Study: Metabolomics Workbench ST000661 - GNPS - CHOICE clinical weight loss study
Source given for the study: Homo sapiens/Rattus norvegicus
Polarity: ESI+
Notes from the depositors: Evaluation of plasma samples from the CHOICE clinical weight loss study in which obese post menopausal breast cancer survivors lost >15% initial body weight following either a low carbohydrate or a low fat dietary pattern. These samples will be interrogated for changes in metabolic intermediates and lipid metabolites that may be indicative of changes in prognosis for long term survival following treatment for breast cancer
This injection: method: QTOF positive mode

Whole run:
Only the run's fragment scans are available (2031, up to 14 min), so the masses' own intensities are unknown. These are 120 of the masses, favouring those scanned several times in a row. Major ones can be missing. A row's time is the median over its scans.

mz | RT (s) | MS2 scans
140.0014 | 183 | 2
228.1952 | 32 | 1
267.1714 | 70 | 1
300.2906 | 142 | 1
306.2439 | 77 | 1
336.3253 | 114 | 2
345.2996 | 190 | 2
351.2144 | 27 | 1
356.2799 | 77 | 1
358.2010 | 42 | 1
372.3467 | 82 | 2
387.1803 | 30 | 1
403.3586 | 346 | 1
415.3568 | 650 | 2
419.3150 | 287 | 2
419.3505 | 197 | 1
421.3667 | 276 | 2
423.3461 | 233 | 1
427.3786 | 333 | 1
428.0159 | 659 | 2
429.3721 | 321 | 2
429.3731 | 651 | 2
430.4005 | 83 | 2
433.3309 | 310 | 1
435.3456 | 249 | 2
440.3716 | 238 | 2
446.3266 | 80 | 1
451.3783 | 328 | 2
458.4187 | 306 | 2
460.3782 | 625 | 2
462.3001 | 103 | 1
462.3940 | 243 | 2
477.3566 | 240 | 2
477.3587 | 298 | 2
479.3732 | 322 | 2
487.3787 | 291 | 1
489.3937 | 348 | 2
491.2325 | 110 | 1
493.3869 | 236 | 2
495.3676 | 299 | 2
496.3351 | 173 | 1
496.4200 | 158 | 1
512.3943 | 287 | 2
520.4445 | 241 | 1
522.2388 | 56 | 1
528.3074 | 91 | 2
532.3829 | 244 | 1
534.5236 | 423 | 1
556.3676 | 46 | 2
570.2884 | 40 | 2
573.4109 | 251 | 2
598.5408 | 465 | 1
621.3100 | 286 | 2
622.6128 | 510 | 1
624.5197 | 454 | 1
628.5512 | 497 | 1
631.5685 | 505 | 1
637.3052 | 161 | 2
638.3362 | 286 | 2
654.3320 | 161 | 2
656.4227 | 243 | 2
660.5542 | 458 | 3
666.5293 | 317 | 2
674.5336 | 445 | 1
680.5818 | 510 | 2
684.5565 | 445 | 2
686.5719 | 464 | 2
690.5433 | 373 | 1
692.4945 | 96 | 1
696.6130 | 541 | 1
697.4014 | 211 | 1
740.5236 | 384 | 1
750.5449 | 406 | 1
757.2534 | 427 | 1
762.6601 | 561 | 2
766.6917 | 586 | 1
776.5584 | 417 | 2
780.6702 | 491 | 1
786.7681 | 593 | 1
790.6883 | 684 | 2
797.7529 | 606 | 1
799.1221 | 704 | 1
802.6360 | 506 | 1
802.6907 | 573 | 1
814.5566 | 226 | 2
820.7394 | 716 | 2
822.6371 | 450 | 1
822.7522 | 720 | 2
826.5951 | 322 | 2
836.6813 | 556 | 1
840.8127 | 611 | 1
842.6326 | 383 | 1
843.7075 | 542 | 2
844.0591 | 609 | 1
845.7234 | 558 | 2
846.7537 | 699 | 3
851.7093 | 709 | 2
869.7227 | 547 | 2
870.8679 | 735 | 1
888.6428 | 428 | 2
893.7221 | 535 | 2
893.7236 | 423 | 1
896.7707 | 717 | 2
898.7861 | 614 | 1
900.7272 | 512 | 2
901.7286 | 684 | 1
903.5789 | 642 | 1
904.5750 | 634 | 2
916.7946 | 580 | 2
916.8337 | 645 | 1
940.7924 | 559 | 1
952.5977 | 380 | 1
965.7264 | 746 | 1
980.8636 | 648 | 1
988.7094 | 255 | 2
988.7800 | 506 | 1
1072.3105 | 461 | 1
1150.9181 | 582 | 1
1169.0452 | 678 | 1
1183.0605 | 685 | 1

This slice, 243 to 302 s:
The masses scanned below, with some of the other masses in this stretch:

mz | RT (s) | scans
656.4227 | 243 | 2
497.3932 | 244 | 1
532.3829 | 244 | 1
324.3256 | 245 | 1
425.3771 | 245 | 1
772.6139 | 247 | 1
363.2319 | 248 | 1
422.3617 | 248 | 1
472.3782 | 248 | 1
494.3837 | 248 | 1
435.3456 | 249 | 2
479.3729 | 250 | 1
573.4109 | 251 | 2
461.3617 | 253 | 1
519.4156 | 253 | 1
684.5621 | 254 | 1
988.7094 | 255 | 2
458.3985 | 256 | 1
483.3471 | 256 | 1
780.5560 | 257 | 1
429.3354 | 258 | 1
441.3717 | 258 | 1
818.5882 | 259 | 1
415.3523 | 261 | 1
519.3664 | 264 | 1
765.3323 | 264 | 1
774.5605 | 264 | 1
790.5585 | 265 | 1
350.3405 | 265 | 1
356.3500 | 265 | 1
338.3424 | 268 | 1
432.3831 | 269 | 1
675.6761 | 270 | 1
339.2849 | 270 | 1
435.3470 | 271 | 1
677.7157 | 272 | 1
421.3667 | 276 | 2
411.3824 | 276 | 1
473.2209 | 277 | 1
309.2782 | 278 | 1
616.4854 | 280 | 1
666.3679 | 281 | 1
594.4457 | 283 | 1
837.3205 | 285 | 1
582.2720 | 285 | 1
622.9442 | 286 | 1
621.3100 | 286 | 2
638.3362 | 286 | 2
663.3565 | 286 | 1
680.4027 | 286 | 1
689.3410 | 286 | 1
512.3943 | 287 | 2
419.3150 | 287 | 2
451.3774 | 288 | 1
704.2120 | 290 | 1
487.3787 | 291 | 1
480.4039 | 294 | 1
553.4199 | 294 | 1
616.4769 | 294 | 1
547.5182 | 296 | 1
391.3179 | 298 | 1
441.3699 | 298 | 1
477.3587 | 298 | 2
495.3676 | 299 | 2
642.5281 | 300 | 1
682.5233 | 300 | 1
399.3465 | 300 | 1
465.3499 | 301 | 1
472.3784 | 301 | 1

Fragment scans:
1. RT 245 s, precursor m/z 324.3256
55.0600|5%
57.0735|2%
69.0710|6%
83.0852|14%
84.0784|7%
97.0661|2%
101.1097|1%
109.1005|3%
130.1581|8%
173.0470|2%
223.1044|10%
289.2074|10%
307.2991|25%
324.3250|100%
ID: Ion formula C21H42NO+; adduct and structure open. Estimated probability 0.97.
Peaks:
- 69.0710 C5H9+
- 83.0852 C6H11+
- 109.1005 C8H13+
- 307.2991 C21H39O+ loss of NH3
- 324.3250 C21H42NO+ (precursor)

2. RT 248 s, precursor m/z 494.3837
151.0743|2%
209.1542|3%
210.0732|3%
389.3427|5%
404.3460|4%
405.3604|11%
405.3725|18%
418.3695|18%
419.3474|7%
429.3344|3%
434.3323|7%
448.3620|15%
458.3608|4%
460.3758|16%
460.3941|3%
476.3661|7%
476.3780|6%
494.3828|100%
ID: Best ion formula, uncertain: C29H52NO5+.

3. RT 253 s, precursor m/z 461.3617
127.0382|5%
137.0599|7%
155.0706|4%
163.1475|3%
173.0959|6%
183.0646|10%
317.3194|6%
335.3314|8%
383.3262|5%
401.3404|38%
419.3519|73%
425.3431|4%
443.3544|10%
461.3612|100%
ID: Ion formula C29H49O4+; adduct and structure open. Estimated probability 0.97.
Peaks:
- 127.0382 C6H7O3+
- 137.0599 C8H9O2+
- 155.0706 C8H11O3+
- 163.1475 C12H19+
- 173.0959 C12H13O+
- 183.0646 C9H11O4+
- 317.3194 C23H41+ loss of C6H8O4
- 335.3314 C23H43O+ loss of C6H6O3
- 401.3404 C27H45O2+ loss of C2H4O2
- 419.3519 C27H47O3+ loss of C2H2O
- 425.3431 C29H45O2+ loss of 2 H2O
- 443.3544 C29H47O3+ loss of H2O
- 461.3612 C29H49O4+ (precursor)

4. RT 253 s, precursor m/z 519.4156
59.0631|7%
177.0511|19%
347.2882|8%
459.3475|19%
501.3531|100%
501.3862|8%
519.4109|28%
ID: Best ion formula, uncertain: C31H55N2O4+. Another ion of the same compound would help confirm this.

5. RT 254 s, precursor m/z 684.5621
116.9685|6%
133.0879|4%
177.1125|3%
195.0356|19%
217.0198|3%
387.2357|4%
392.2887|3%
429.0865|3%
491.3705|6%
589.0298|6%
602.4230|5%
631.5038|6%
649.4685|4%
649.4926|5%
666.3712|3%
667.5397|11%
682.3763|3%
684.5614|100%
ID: Best ion formula, uncertain: C36H78NO10+. This spectrum alone may not be enough to confirm it.

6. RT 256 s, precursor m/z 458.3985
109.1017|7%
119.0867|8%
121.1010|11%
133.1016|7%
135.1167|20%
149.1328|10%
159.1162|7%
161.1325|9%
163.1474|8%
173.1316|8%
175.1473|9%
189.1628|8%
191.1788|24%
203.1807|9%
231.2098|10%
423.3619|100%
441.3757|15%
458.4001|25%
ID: Ion C30H52NO2+, likely [M+NH4]+ of C30H48O2; structure open. Estimated probability 0.97.
Peaks:
- 109.1017 C8H13+
- 121.1010 C9H13+
- 133.1016 C10H13+
- 135.1167 C10H15+
- 149.1328 C11H17+
- 159.1162 C12H15+
- 161.1325 C12H17+
- 163.1474 C12H19+
- 191.1788 C14H23+
- 203.1807 C15H23+
- 231.2098 C17H27+
- 423.3619 C30H47O+ loss of H2O + NH3
- 458.4001 C30H52NO2+ (precursor)

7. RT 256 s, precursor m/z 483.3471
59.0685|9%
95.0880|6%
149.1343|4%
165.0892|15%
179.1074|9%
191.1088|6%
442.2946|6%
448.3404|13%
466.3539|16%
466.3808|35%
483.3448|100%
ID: Best ion formula, uncertain: C29H48NaO4+. Another ion of the same compound would help confirm this.

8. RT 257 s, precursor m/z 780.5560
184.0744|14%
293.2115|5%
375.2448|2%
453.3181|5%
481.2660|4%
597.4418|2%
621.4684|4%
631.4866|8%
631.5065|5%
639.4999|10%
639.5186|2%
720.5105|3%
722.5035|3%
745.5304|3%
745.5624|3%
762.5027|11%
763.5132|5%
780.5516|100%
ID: phosphatidylcholine; PC 36:5; C44H78NO8P; [M+H]+. Only the total of carbons and double bonds is known.
Peaks:
- 184.0744 C5H15NO4P+
- 293.2115 C18H29O3+
- 597.4418 C37H59NO5+•
- 621.4684 C37H66O5P+ loss of C7H13NO3
- 631.4866 C39H68O4P+ loss of C5H11NO4
- 720.5105 C42H73O7P+•
- 780.5516 C44H79NO8P+ (precursor)

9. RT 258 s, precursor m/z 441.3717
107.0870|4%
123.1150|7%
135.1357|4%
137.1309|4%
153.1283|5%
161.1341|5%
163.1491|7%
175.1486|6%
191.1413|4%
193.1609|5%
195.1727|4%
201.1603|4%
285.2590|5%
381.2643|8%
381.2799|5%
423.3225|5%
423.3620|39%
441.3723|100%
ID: Comes out with scan 6, and together they fit one molecule, C30H48O2, as [M+NH4]+ there and [M+H]+ here. That would make the ion C30H49O2+.
Peaks:
- 153.1283 C10H17O+
- 163.1491 C12H19+
- 175.1486 C13H19+
- 285.2590 C21H33+ loss of C9H16O2
- 423.3620 C30H47O+ loss of H2O
- 441.3723 C30H49O2+ (precursor)

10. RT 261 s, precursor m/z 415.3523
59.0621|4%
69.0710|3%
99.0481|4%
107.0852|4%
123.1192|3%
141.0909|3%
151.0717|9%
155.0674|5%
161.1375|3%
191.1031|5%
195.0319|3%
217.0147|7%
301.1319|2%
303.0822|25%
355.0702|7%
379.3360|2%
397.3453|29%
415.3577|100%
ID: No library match. No confident formula. By mass alone: 107.0852 C8H11+.

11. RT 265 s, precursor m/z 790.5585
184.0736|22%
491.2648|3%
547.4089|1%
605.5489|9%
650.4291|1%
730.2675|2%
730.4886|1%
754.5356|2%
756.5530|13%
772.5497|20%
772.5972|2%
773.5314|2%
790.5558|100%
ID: phosphatidylserine; PS 36:1; C42H80NO10P; [M+H]+.
Peaks:
- 491.2648 C23H42NO8P+•
- 605.5489 C39H73O4+ loss of C3H8NO6P
- 754.5356 C42H77NO8P+ loss of 2 H2O
- 772.5497 C42H79NO9P+ loss of H2O
- 773.5314 C42H78O10P+ loss of NH3
- 790.5558 C42H81NO10P+ (precursor)

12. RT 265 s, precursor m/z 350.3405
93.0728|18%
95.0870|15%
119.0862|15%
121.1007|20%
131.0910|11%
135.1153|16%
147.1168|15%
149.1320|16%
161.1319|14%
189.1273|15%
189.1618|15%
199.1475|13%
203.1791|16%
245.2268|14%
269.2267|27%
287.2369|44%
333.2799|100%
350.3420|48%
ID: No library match. No confident formula. By mass alone: 149.1320 C11H17+, 147.1168 C11H15+, 121.1007 C9H13+, 119.0862 C9H11+.

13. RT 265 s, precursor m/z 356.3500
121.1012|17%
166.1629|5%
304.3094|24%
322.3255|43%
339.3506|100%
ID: Tentatively 3-hydroxyheptadecanoyl amylamine, CCCCCCCCCCCCCCC(O)CC(=O)NCCCCC or a related isomer (C22H45NO2, [M+H]+). Estimated probability 0.54.
Peaks:
- 121.1012 C9H13+

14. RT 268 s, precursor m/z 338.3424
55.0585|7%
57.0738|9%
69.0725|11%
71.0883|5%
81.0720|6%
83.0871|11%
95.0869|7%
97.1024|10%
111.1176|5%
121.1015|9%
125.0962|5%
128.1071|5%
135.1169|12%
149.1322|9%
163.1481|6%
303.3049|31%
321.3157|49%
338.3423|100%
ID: Ion formula C22H44NO+; adduct and structure open. Estimated probability 1.00.
Peaks:
- 111.1176 C8H15+
- 121.1015 C9H13+
- 125.0962 C8H13O+
- 128.1071 C7H14NO+
- 135.1169 C10H15+
- 149.1322 C11H17+
- 163.1481 C12H19+
- 303.3049 C22H39+ loss of H2O + NH3
- 321.3157 C22H41O+ loss of NH3
- 338.3423 C22H44NO+ (precursor)

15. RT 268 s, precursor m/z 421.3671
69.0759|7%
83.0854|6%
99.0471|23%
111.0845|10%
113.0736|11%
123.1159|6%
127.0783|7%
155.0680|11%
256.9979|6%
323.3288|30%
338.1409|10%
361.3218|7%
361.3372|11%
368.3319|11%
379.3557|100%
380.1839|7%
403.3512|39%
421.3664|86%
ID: Best ion formula, uncertain: C27H49O3+.

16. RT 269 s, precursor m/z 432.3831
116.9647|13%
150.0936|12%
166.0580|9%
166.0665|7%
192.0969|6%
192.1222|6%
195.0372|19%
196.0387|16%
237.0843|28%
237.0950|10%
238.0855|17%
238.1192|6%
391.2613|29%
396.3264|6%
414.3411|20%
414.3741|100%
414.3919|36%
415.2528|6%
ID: Best ion formula, uncertain: C28H50NO2+.

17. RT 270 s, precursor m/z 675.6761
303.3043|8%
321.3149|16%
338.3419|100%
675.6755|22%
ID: Ion formula C44H87N2O2+; adduct and structure open. Estimated probability 0.98. Likely class: Fatty Acyls.
Peaks:
- 303.3043 C22H39+
- 321.3149 C22H41O+
- 338.3419 C22H44NO+
- 675.6755 C44H87N2O2+ (precursor)

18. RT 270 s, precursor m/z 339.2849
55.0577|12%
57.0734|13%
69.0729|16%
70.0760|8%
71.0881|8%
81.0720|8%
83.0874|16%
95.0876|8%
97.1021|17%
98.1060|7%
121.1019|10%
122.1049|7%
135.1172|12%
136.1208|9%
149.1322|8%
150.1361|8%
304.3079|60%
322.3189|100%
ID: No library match. No confident formula. By mass alone: 135.1172 C10H15+, 121.1019 C9H13+, 97.1021 C7H13+.

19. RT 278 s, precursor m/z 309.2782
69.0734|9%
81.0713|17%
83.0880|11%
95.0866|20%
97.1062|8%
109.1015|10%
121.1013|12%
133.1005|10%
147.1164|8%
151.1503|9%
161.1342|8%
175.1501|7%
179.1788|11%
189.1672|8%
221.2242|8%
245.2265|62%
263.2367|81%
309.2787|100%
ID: Ion C20H37O2+, likely [M+H]+ of C20H36O2; structure open. Estimated probability 0.94. Likely class: Fatty Acyls.
Peaks:
- 95.0866 C7H11+
- 109.1015 C8H13+
- 121.1013 C9H13+ loss of C11H24O2
- 133.1005 C10H13+
- 147.1164 C11H15+
- 179.1788 C13H23+ loss of C7H14O2
- 245.2265 C18H29+
- 263.2367 C18H31O+ loss of C2H6O
- 309.2787 C20H37O2+ (precursor)

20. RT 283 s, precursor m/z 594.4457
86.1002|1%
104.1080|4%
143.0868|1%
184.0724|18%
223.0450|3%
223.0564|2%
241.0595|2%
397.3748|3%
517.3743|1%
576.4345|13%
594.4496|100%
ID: Level 3: LPC 23:0 | C31H64NO7P | [M+H]+.
Peaks:
- 104.1080 C5H14NO+
- 594.4496 C31H65NO7P+ (precursor)

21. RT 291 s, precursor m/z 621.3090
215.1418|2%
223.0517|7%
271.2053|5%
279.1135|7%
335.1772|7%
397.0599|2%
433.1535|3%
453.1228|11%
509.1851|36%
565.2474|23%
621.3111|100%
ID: Ion C33H51O7P2+, likely [M+H]+ of C33H50O7P2; structure open. Estimated probability 0.94. Likely class: Benzene and substituted derivatives.
Peaks:
- 223.0517 C11H12O3P+
- 271.2053 C19H27O+
- 335.1772 C19H28O3P+
- 397.0599 C17H19O7P2+
- 433.1535 C19H31O7P2+ loss of C14H20
- 453.1228 C21H27O7P2+ loss of C12H24
- 509.1851 C25H35O7P2+ loss of C8H16
- 565.2474 C29H43O7P2+ loss of C4H8
- 621.3111 C33H51O7P2+ (precursor)

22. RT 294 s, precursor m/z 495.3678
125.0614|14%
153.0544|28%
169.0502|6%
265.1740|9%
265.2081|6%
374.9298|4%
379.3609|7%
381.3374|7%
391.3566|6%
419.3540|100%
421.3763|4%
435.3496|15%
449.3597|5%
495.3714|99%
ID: Ion formula C29H51O6+; adduct and structure open. Another ion of the same compound would help confirm this. Estimated probability 0.94.
Peaks:
- 153.0544 C8H9O3+
- 169.0502 C8H9O4+
- 381.3374 C24H45O3+ loss of C5H6O3
- 391.3566 C26H47O2+ loss of C3H4O4
- 419.3540 C27H47O3+ loss of C2H4O3
- 435.3496 C27H47O4+ loss of C2H4O2
- 495.3714 C29H51O6+ (precursor)

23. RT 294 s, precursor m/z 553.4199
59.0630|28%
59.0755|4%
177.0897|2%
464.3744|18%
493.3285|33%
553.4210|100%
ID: Ion formula C31H57N2O6+; adduct and structure open. Another ion of the same compound would help confirm this.

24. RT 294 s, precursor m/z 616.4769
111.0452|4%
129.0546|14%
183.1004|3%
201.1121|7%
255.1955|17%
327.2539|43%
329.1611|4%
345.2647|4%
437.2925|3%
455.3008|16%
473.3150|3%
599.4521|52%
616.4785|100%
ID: Ion C34H66NO8+, likely [M+NH4]+ of C34H62O8; structure open. Estimated probability 0.96. Likely class: Fatty Acyls.
Peaks:
- 129.0546 C6H9O3+
- 201.1121 C10H17O4+
- 255.1955 C15H27O3+
- 327.2539 C19H35O4+
- 329.1611 C16H25O7+
- 345.2647 C19H37O5+
- 599.4521 C34H63O8+ loss of NH3
- 616.4785 C34H66NO8+ (precursor)

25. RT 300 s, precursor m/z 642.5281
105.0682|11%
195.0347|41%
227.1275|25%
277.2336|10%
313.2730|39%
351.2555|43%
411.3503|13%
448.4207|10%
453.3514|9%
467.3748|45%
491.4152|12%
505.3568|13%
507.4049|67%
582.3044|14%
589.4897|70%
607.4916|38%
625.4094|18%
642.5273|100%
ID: Ion formula C37H72NO7+; adduct and structure open. Estimated probability 0.90.
Peaks:
- 227.1275 C12H19O4+
- 313.2730 C19H37O3+
- 351.2555 C24H33NO+•
- 467.3748 C28H51O5+ loss of C9H21NO2
- 607.4916 C37H67O6+ loss of H2O + NH3
- 642.5273 C37H72NO7+ (precursor)

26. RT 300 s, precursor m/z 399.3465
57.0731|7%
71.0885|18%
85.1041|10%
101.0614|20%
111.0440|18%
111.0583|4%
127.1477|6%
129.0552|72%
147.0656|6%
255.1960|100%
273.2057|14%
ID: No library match. Ranked ion formulas (unconfirmed): C24H47O4+, score 0.86. Top candidate: [M+H]+ of C24H46O4. Under C24H47O4+: assigned ions: 273.2057 C15H29O4+, 255.1960 C15H27O3+, 147.0656 C6H11O4+, 129.0552 C6H9O3+, 127.1477 C9H19+, 111.0440 C6H7O2+.

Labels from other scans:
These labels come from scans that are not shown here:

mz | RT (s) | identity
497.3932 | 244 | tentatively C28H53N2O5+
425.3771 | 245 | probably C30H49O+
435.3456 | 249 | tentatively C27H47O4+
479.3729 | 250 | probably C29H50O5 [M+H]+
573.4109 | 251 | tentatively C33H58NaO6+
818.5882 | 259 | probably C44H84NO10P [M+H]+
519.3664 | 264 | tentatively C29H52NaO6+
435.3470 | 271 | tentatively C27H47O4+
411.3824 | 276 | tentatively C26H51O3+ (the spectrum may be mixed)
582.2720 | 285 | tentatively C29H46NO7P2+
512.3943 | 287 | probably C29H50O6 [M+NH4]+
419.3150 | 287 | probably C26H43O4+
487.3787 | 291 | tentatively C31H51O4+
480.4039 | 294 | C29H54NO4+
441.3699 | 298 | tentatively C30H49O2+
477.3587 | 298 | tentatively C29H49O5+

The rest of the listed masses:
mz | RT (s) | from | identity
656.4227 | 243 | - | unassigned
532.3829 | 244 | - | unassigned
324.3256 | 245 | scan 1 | C21H42NO+
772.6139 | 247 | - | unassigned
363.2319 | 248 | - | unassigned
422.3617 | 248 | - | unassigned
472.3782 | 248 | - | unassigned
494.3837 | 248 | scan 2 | tentatively C29H52NO5+
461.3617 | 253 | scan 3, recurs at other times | C29H49O4+ (perhaps background, or a peak's tail)
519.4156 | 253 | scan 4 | tentatively C31H55N2O4+
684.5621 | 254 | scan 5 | tentatively C36H78NO10+
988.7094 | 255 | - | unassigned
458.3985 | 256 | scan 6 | probably C30H48O2 [M+NH4]+
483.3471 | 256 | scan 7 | tentatively C29H48NaO4+
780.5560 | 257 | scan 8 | PC 36:5, C44H78NO8P [M+H]+
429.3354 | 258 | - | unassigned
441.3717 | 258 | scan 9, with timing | probably [M+H]+ of the molecule that gives 458.3985 (C30H48O2)
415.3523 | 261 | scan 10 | unassigned
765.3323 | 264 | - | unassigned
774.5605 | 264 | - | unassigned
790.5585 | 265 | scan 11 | PS 36:1, C42H80NO10P [M+H]+
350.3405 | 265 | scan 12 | unassigned
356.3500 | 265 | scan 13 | tentatively 3-hydroxyheptadecanoyl amylamine or an isomer, C22H45NO2 [M+H]+
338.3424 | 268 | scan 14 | C22H44NO+
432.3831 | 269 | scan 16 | tentatively C28H50NO2+
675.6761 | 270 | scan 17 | C44H87N2O2+
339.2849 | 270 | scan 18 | unassigned
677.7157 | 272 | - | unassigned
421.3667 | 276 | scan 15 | tentatively C27H49O3+
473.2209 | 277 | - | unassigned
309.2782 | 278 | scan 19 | probably C20H36O2 [M+H]+
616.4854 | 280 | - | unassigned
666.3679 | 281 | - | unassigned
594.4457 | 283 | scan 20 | LPC 23:0, C31H64NO7P [M+H]+
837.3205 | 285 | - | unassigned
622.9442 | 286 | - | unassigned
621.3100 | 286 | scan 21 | probably C33H50O7P2 [M+H]+
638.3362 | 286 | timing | probably [M+NH4]+ of the molecule that gives 621.3100 (C33H50O7P2)
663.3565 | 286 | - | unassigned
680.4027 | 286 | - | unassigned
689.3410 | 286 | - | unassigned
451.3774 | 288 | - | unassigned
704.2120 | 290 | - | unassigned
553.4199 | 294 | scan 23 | probably C31H57N2O6+
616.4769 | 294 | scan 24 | probably C34H62O8 [M+NH4]+
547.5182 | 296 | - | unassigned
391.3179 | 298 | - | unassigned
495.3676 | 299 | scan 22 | probably C29H51O6+
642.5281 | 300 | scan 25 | C37H72NO7+
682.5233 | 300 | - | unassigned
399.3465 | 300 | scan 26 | unassigned
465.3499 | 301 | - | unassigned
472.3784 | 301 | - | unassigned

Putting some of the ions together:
- At 256 s, 2 masses probably come from one molecule, C30H48O2: 458.3985 [M+NH4]+ and 441.3717 [M+H]+.
- At 286 s, 2 masses probably come from one molecule, C33H50O7P2: 621.3100 [M+H]+ and 638.3362 [M+NH4]+.